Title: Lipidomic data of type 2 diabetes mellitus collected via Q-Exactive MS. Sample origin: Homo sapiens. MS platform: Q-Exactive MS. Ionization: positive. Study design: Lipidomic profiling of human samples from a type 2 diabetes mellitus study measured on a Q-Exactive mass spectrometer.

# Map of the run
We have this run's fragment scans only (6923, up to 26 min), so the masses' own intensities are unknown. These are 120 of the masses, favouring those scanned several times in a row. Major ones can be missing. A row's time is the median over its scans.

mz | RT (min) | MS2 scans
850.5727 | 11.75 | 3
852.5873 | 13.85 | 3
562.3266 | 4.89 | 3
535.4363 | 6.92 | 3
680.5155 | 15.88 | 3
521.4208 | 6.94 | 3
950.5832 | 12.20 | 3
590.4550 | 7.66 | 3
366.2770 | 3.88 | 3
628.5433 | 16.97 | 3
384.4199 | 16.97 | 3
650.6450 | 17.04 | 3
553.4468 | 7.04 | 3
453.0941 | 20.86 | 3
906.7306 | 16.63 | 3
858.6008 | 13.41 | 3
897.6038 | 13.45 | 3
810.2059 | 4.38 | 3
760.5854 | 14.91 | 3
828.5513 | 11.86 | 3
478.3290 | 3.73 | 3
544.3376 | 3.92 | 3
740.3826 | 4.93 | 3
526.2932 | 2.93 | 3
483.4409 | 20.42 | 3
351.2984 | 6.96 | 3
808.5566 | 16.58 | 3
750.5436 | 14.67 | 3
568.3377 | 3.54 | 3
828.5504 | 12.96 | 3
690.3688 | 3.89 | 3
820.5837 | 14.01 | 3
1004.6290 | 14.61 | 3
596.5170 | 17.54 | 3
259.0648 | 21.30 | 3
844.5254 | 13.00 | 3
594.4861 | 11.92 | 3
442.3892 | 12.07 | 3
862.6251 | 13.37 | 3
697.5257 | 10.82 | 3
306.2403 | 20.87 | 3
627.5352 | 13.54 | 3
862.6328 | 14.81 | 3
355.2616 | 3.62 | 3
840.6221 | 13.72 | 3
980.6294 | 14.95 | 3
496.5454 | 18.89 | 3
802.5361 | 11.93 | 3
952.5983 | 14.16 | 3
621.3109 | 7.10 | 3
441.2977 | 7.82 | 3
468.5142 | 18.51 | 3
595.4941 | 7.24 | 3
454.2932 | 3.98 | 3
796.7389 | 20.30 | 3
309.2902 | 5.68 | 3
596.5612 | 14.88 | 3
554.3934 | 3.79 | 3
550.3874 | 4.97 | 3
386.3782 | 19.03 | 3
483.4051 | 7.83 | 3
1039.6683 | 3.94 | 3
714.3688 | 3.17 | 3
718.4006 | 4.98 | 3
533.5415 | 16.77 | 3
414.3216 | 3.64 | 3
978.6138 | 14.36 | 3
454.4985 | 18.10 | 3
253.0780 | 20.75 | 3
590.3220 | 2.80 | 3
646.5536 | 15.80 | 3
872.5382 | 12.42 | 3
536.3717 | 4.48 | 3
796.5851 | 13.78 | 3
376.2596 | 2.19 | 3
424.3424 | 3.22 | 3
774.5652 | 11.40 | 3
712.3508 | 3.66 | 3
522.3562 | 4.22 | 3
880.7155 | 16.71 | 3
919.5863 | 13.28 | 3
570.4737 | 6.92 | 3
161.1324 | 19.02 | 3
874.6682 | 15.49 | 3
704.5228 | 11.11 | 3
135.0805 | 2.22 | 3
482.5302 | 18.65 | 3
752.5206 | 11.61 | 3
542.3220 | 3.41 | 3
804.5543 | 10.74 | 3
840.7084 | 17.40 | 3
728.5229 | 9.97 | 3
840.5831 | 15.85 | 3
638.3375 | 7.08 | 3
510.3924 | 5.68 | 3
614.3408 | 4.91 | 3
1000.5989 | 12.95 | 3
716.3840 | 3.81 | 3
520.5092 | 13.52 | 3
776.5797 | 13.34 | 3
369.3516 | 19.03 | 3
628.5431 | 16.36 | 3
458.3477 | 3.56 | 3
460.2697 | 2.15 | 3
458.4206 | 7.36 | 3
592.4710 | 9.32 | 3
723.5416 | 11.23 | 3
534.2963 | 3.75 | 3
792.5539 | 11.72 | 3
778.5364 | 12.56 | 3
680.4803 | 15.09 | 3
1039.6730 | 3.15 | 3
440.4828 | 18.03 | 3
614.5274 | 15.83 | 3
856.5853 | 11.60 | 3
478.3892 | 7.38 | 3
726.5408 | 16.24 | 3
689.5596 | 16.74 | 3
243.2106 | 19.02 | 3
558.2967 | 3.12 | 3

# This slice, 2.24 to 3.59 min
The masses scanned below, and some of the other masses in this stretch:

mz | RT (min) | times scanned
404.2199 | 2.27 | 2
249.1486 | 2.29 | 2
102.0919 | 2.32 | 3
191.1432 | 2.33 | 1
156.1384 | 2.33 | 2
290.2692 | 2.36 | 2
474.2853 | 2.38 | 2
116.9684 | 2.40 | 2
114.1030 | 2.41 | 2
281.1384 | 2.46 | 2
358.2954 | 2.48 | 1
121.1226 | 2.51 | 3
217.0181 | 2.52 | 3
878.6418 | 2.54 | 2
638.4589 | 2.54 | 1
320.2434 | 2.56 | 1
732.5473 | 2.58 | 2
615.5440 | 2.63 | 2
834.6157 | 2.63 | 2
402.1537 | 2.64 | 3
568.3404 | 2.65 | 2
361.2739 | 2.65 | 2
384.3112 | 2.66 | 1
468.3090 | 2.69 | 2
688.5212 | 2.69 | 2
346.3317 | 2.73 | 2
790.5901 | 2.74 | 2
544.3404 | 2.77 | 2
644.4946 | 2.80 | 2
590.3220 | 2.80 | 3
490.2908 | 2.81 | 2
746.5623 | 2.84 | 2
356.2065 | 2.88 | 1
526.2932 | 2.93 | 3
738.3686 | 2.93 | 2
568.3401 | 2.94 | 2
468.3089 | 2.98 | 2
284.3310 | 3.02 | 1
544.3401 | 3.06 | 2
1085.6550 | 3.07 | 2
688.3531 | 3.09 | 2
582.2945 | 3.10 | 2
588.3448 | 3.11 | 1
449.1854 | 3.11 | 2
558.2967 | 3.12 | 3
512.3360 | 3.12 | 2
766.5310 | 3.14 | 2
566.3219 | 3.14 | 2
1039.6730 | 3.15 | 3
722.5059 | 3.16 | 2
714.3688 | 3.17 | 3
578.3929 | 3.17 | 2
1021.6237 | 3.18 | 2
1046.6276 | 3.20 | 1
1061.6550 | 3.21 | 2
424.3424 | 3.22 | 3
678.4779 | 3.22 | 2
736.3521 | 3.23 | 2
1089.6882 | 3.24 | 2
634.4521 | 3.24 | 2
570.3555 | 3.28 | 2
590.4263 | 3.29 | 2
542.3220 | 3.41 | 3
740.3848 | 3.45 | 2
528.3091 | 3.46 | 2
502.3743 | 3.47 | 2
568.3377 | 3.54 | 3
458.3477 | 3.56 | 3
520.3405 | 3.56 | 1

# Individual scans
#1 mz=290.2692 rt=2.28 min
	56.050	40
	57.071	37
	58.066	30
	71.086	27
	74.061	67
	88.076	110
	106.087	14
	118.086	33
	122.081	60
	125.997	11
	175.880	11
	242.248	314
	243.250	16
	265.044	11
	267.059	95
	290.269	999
Ion C16H36NO3+, likely [M+H]+ of C16H35NO3; structure open.

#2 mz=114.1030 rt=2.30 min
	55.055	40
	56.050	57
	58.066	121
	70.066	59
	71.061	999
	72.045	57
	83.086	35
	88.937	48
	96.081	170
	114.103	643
Ion C5H12N3+, likely [M+H]+ of C5H11N3; structure open. Confidence 0.73.
Annotated peaks:
- 55.055: C4H7+
- 56.050: C3H6N+
- 58.066: C3H8N+
- 70.066: C4H8N+
- 71.061: C3H7N2+
- 114.103: C5H12N3+ precursor

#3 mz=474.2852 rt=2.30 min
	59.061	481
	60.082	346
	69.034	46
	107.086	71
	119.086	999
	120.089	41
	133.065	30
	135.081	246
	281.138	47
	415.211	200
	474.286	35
Low-mass fragments fit 135.081 C9H11O+, 119.086 C9H11+, 107.086 C8H11+.

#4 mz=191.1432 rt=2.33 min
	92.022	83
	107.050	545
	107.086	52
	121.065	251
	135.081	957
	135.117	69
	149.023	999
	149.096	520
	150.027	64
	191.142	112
Ion formula C13H19O+; adduct and structure open. Confidence 1.00.
Annotated peaks:
- 107.050: C7H7O+
- 107.086: C8H11+
- 121.065: C8H9O+
- 135.081: C9H11O+
- 135.117: C10H15+
- 149.096: C10H13O+
- 191.142: C13H19O+ precursor

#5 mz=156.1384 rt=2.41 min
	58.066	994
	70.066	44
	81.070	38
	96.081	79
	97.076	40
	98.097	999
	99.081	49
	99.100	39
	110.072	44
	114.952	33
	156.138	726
Tentatively Triacetonamine, CC1(C)CC(=O)CC(C)(C)N1 (C9H17NO, [M+H]+). Confidence 0.66.
Candidates for C9H17NO [M+H]+, with the chance of each:
- Triacetonamine, CC1(C)CC(=O)CC(C)(C)N1, p=0.66
- something else, p=0.34
Annotated peaks:
- 58.066: C3H8N+
- 70.066: C4H8N+
- 96.081: C6H10N+
- 98.097: C6H12N+
- 99.081: C6H11O+
- 156.138: C9H18NO+ precursor

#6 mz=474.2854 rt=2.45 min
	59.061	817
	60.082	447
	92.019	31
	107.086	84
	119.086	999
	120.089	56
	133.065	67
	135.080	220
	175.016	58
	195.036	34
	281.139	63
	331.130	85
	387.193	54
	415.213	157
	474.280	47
Mass differences fit C3H9N to 415.213. Low-mass fragments fit 119.086 C9H11+, 107.086 C8H11+.

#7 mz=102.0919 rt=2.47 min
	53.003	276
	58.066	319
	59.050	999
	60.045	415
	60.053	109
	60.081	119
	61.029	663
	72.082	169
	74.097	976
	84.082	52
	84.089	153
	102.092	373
Tentative composition C5H12NO+. Confidence 0.90.
Annotated peaks:
- 58.066: C3H8N+
- 59.050: C3H7O+
- 60.045: C2H6NO+
- 60.081: C3H10N+
- 72.082: C4H10N+
- 74.097: C4H12N+
- 84.082: C5H10N+
- 102.092: C5H12NO+ precursor

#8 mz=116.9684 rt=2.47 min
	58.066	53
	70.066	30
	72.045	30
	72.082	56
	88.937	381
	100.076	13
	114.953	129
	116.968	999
Likely inorganic or metal-containing ion. Confidence 0.80.

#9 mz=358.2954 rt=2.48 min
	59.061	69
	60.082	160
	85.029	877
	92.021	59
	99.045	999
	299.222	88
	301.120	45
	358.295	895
Fragments are those of a acylcarnitine. Mass fits CAR 13:0, C20H39NO4, as [M+H]+.
Annotated peaks:
- 60.082: C3H10N+
- 85.029: C4H5O2+
- 99.045: C5H7O2+
- 299.222: C17H31O4+
- 358.295: C20H40NO4+ precursor

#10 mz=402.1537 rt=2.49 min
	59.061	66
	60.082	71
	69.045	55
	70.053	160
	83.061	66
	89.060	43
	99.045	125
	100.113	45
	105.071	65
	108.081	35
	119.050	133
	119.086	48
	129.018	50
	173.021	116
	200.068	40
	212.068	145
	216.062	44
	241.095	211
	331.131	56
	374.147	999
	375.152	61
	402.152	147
Low-mass fragments fit 105.071 C8H9+, 99.045 C5H7O2+, 83.061 C4H7N2+, 69.045 C3H5N2+, 60.082 C3H10N+.

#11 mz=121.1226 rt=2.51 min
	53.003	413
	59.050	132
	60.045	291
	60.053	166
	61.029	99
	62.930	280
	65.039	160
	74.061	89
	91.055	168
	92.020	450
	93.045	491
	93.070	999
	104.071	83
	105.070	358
No confident match or formula.

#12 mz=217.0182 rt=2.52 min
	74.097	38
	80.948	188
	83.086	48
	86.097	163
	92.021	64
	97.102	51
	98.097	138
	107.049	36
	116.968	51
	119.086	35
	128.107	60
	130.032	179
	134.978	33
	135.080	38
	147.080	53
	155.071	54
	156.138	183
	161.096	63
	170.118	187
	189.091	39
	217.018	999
Low-mass fragments fit 107.049 C7H7O+.

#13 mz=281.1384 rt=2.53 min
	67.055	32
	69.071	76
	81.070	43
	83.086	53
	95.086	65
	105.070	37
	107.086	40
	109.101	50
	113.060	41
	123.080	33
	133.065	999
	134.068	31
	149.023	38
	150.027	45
Ion C15H21O5+, likely [M+H]+ of C15H20O5; structure open. Confidence 0.88.
Annotated peaks:
- 69.071: C5H9+
- 81.070: C6H9+
- 83.086: C6H11+
- 95.086: C7H11+
- 107.086: C8H11+
- 109.101: C8H13+
- 113.060: C6H9O2+
- 133.065: C9H9O+

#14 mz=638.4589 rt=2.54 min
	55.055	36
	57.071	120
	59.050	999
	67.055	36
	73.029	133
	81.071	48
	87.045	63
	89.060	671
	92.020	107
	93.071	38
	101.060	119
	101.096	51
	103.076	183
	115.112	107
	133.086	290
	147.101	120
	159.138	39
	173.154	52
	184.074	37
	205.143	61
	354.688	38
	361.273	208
Low-mass fragments fit 115.112 C7H15O+, 103.076 C5H11O2+, 101.096 C6H13O+, 101.060 C5H9O2+, 89.060 C4H9O2+, 87.045 C4H7O2+, 73.029 C3H5O2+, 57.071 C4H9+.

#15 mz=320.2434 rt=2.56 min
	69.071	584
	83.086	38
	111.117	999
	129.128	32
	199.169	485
Ion C16H34NO5+, likely [M+NH4]+ of C16H30O5; structure open. Confidence 0.92.
Annotated peaks:
- 69.071: C5H9+
- 111.117: C8H15+
- 199.169: C12H23O2+

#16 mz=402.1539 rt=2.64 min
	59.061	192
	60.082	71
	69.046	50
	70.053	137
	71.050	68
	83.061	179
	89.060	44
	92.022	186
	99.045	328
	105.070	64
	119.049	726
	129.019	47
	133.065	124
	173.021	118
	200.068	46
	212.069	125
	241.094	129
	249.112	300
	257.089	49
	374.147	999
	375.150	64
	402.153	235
Low-mass fragments fit 105.070 C8H9+, 99.045 C5H7O2+, 83.061 C4H7N2+, 71.050 C4H7O+.

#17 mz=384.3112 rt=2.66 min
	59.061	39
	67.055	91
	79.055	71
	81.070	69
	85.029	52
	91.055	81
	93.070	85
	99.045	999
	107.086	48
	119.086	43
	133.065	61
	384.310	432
Ion formula C22H42NO4+; adduct and structure open. Confidence 1.00. Likely class: Fatty Acyls.
Annotated peaks:
- 67.055: C5H7+
- 79.055: C6H7+
- 81.070: C6H9+
- 85.029: C4H5O2+
- 91.055: C7H7+
- 93.070: C7H9+
- 99.045: C5H7O2+
- 107.086: C8H11+
- 119.086: C9H11+
- 133.065: C9H9O+
- 384.310: C22H42NO4+ precursor

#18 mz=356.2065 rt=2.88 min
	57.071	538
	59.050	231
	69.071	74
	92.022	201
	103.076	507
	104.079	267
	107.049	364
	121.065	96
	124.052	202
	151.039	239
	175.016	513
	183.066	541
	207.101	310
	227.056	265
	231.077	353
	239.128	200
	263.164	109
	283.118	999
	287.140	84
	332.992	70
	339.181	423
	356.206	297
Ion C18H30NO6+, likely [M+NH4]+ of C18H26O6; structure open. Confidence 0.94. Likely class: Benzene and substituted derivatives.
Annotated peaks:
- 57.071: C4H9+
- 59.050: C3H7O+
- 69.071: C5H9+
- 103.076: C5H11O2+
- 107.049: C7H7O+
- 121.065: C8H9O+
- 124.052: C7H8O2+•
- 151.039: C8H7O3+
- 183.066: C9H11O4+
- 227.056: C10H11O6+
- 239.128: C13H19O4+
- 283.118: C14H19O6+
- 339.181: C18H27O6+
- 356.206: C18H30NO6+ precursor

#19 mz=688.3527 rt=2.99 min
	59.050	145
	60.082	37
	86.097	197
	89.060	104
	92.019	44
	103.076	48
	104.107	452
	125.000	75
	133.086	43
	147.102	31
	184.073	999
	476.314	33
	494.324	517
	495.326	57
Low-mass fragments fit 104.107 C5H14NO+, 89.060 C4H9O2+, 86.097 C5H12N+.

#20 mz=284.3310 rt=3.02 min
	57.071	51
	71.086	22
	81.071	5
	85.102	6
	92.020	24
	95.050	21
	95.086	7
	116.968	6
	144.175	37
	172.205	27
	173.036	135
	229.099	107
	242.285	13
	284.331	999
Tentative composition C19H42N+.

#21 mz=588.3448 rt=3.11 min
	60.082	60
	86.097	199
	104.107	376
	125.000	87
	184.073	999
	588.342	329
C33H51NO6P+ fits the precursor's mass; [M+H]+ of C33H50NO6P. Structure not assigned.
Annotated peaks:
- 60.082: C3H10N+
- 86.097: C5H12N+
- 104.107: C5H14NO+
- 125.000: C2H6O4P+
- 184.073: C5H15NO4P+
- 588.342: C33H51NO6P+ precursor

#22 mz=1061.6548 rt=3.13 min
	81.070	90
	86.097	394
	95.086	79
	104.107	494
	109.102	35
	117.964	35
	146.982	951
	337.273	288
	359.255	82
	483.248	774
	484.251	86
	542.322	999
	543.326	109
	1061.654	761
Ion formula C52H100N2NaO14P2+; adduct and structure open. Confidence 0.90.
Annotated peaks:
- 81.070: C6H9+
- 86.097: C5H12N+
- 95.086: C7H11+
- 104.107: C5H14NO+
- 337.273: C19H38NaO3+
- 359.255: C18H35N2O5+
- 1061.654: C52H100N2NaO14P2+ precursor

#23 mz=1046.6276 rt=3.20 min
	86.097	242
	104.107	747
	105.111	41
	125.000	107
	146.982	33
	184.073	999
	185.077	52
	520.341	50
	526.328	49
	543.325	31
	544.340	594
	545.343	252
Low-mass fragments fit 104.107 C5H14NO+, 86.097 C5H12N+.

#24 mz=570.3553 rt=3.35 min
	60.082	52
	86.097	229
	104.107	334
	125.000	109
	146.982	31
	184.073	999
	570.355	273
Ion formula C30H53NO7P+; adduct and structure open. Confidence 1.00. Likely class: Glycerophospholipids.
Annotated peaks:
- 60.082: C3H10N+
- 86.097: C5H12N+
- 104.107: C5H14NO+
- 125.000: C2H6O4P+
- 184.073: C5H15NO4P+
- 570.355: C30H53NO7P+ precursor

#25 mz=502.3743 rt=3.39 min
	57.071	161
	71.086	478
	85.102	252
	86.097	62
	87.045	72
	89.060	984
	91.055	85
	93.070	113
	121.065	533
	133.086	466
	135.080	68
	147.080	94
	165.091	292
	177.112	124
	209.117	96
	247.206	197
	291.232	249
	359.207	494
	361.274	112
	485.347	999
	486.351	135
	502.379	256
Ion formula C27H52NO7+; adduct and structure open. Confidence 1.00. Likely class: Benzene and substituted derivatives.
Annotated peaks:
- 57.071: C4H9+
- 71.086: C5H11+
- 85.102: C6H13+
- 87.045: C4H7O2+
- 91.055: C7H7+
- 93.070: C7H9+
- 121.065: C8H9O+
- 135.080: C9H11O+
- 147.080: C10H11O+
- 165.091: C10H13O2+
- 209.117: C12H17O3+
- 359.207: C18H31O7+
- 485.347: C27H49O7+
- 502.379: C27H52NO7+ precursor

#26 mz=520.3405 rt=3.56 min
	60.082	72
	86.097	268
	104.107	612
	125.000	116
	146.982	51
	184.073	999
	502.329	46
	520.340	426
Ion C26H51NO7P+, likely [M+H]+ of C26H50NO7P; structure open. Confidence 0.97.
Annotated peaks:
- 60.082: C3H10N+
- 86.097: C5H12N+
- 104.107: C5H14NO+
- 125.000: C2H6O4P+
- 184.073: C5H15NO4P+
- 520.340: C26H51NO7P+ precursor

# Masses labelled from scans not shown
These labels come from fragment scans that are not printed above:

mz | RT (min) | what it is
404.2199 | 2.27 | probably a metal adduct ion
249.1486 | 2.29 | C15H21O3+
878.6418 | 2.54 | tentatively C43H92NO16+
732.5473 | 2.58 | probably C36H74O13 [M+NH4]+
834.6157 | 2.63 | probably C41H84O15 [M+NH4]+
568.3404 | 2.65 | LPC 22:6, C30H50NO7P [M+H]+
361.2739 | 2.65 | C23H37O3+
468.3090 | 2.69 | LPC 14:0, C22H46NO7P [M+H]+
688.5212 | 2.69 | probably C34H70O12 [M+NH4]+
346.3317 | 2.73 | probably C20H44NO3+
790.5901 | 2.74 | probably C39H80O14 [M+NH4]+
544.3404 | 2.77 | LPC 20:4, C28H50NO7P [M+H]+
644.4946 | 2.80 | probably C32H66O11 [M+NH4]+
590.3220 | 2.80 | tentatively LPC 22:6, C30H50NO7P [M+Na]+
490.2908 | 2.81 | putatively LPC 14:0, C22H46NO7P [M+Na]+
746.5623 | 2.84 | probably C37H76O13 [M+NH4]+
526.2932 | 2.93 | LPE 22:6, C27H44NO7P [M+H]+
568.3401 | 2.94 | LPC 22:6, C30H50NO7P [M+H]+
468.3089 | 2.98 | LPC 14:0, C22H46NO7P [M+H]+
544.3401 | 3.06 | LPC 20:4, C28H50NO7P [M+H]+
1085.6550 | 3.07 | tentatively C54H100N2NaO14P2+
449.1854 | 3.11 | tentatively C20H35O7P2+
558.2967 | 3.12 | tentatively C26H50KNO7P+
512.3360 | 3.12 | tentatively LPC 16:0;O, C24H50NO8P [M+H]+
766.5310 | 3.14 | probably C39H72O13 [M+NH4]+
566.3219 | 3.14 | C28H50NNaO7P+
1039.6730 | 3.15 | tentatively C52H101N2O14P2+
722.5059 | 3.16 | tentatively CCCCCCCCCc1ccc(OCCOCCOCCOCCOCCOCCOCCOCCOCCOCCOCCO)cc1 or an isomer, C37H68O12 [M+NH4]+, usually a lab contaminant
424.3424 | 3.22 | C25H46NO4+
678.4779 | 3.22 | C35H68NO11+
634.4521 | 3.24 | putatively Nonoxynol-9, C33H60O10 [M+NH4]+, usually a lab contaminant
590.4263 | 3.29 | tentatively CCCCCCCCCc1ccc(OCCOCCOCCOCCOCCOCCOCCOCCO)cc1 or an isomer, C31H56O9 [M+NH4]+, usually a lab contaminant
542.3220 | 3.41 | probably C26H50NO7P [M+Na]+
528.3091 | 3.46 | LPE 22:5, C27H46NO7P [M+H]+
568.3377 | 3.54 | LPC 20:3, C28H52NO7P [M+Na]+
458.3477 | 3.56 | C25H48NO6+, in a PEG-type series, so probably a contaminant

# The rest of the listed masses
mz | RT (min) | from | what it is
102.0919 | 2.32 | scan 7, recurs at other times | tentatively C5H12NO+ (perhaps background, or a peak's tail)
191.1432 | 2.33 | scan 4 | C13H19O+
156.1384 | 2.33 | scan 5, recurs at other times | tentatively Triacetonamine, C9H17NO [M+H]+, usually a lab contaminant (perhaps background, or a peak's tail)
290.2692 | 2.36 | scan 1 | probably C16H35NO3 [M+H]+
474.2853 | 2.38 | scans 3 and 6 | unassigned
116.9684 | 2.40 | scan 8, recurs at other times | probably an inorganic or metal-containing ion (perhaps background, or a peak's tail)
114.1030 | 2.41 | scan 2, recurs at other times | probably C5H11N3 [M+H]+ (perhaps background, or a peak's tail)
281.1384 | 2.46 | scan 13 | probably C15H20O5 [M+H]+
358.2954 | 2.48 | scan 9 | CAR 13:0, C20H39NO4 [M+H]+
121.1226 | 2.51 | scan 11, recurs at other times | unassigned (perhaps background, or a peak's tail)
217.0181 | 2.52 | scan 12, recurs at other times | unassigned (perhaps background, or a peak's tail)
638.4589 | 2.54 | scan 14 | unassigned
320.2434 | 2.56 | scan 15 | probably C16H30O5 [M+NH4]+
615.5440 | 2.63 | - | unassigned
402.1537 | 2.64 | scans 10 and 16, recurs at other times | unassigned (perhaps background, or a peak's tail)
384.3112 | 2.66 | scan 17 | C22H42NO4+
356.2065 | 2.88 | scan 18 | probably C18H26O6 [M+NH4]+
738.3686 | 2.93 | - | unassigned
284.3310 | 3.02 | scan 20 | tentatively C19H42N+
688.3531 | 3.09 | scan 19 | unassigned
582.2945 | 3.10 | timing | probably [M+K]+ of the molecule that gives 544.3401 (LPC 20:4)
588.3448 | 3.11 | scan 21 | probably C33H50NO6P [M+H]+
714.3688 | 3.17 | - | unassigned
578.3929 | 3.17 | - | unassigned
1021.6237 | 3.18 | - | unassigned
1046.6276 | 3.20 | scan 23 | unassigned
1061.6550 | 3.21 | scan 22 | C52H100N2NaO14P2+
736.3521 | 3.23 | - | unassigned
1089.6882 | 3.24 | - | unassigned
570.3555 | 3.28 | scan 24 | C30H53NO7P+
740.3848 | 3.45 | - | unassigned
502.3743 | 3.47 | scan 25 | C27H52NO7+, in a PEG-type series, so probably a contaminant
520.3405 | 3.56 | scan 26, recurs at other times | probably C26H50NO7P [M+H]+ (perhaps background, or a peak's tail)

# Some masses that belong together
- At 3.06 min, 2 masses probably come from one molecule, LPC 20:4 (C28H50NO7P): 544.3401 [M+H]+ and 582.2945 [M+K]+.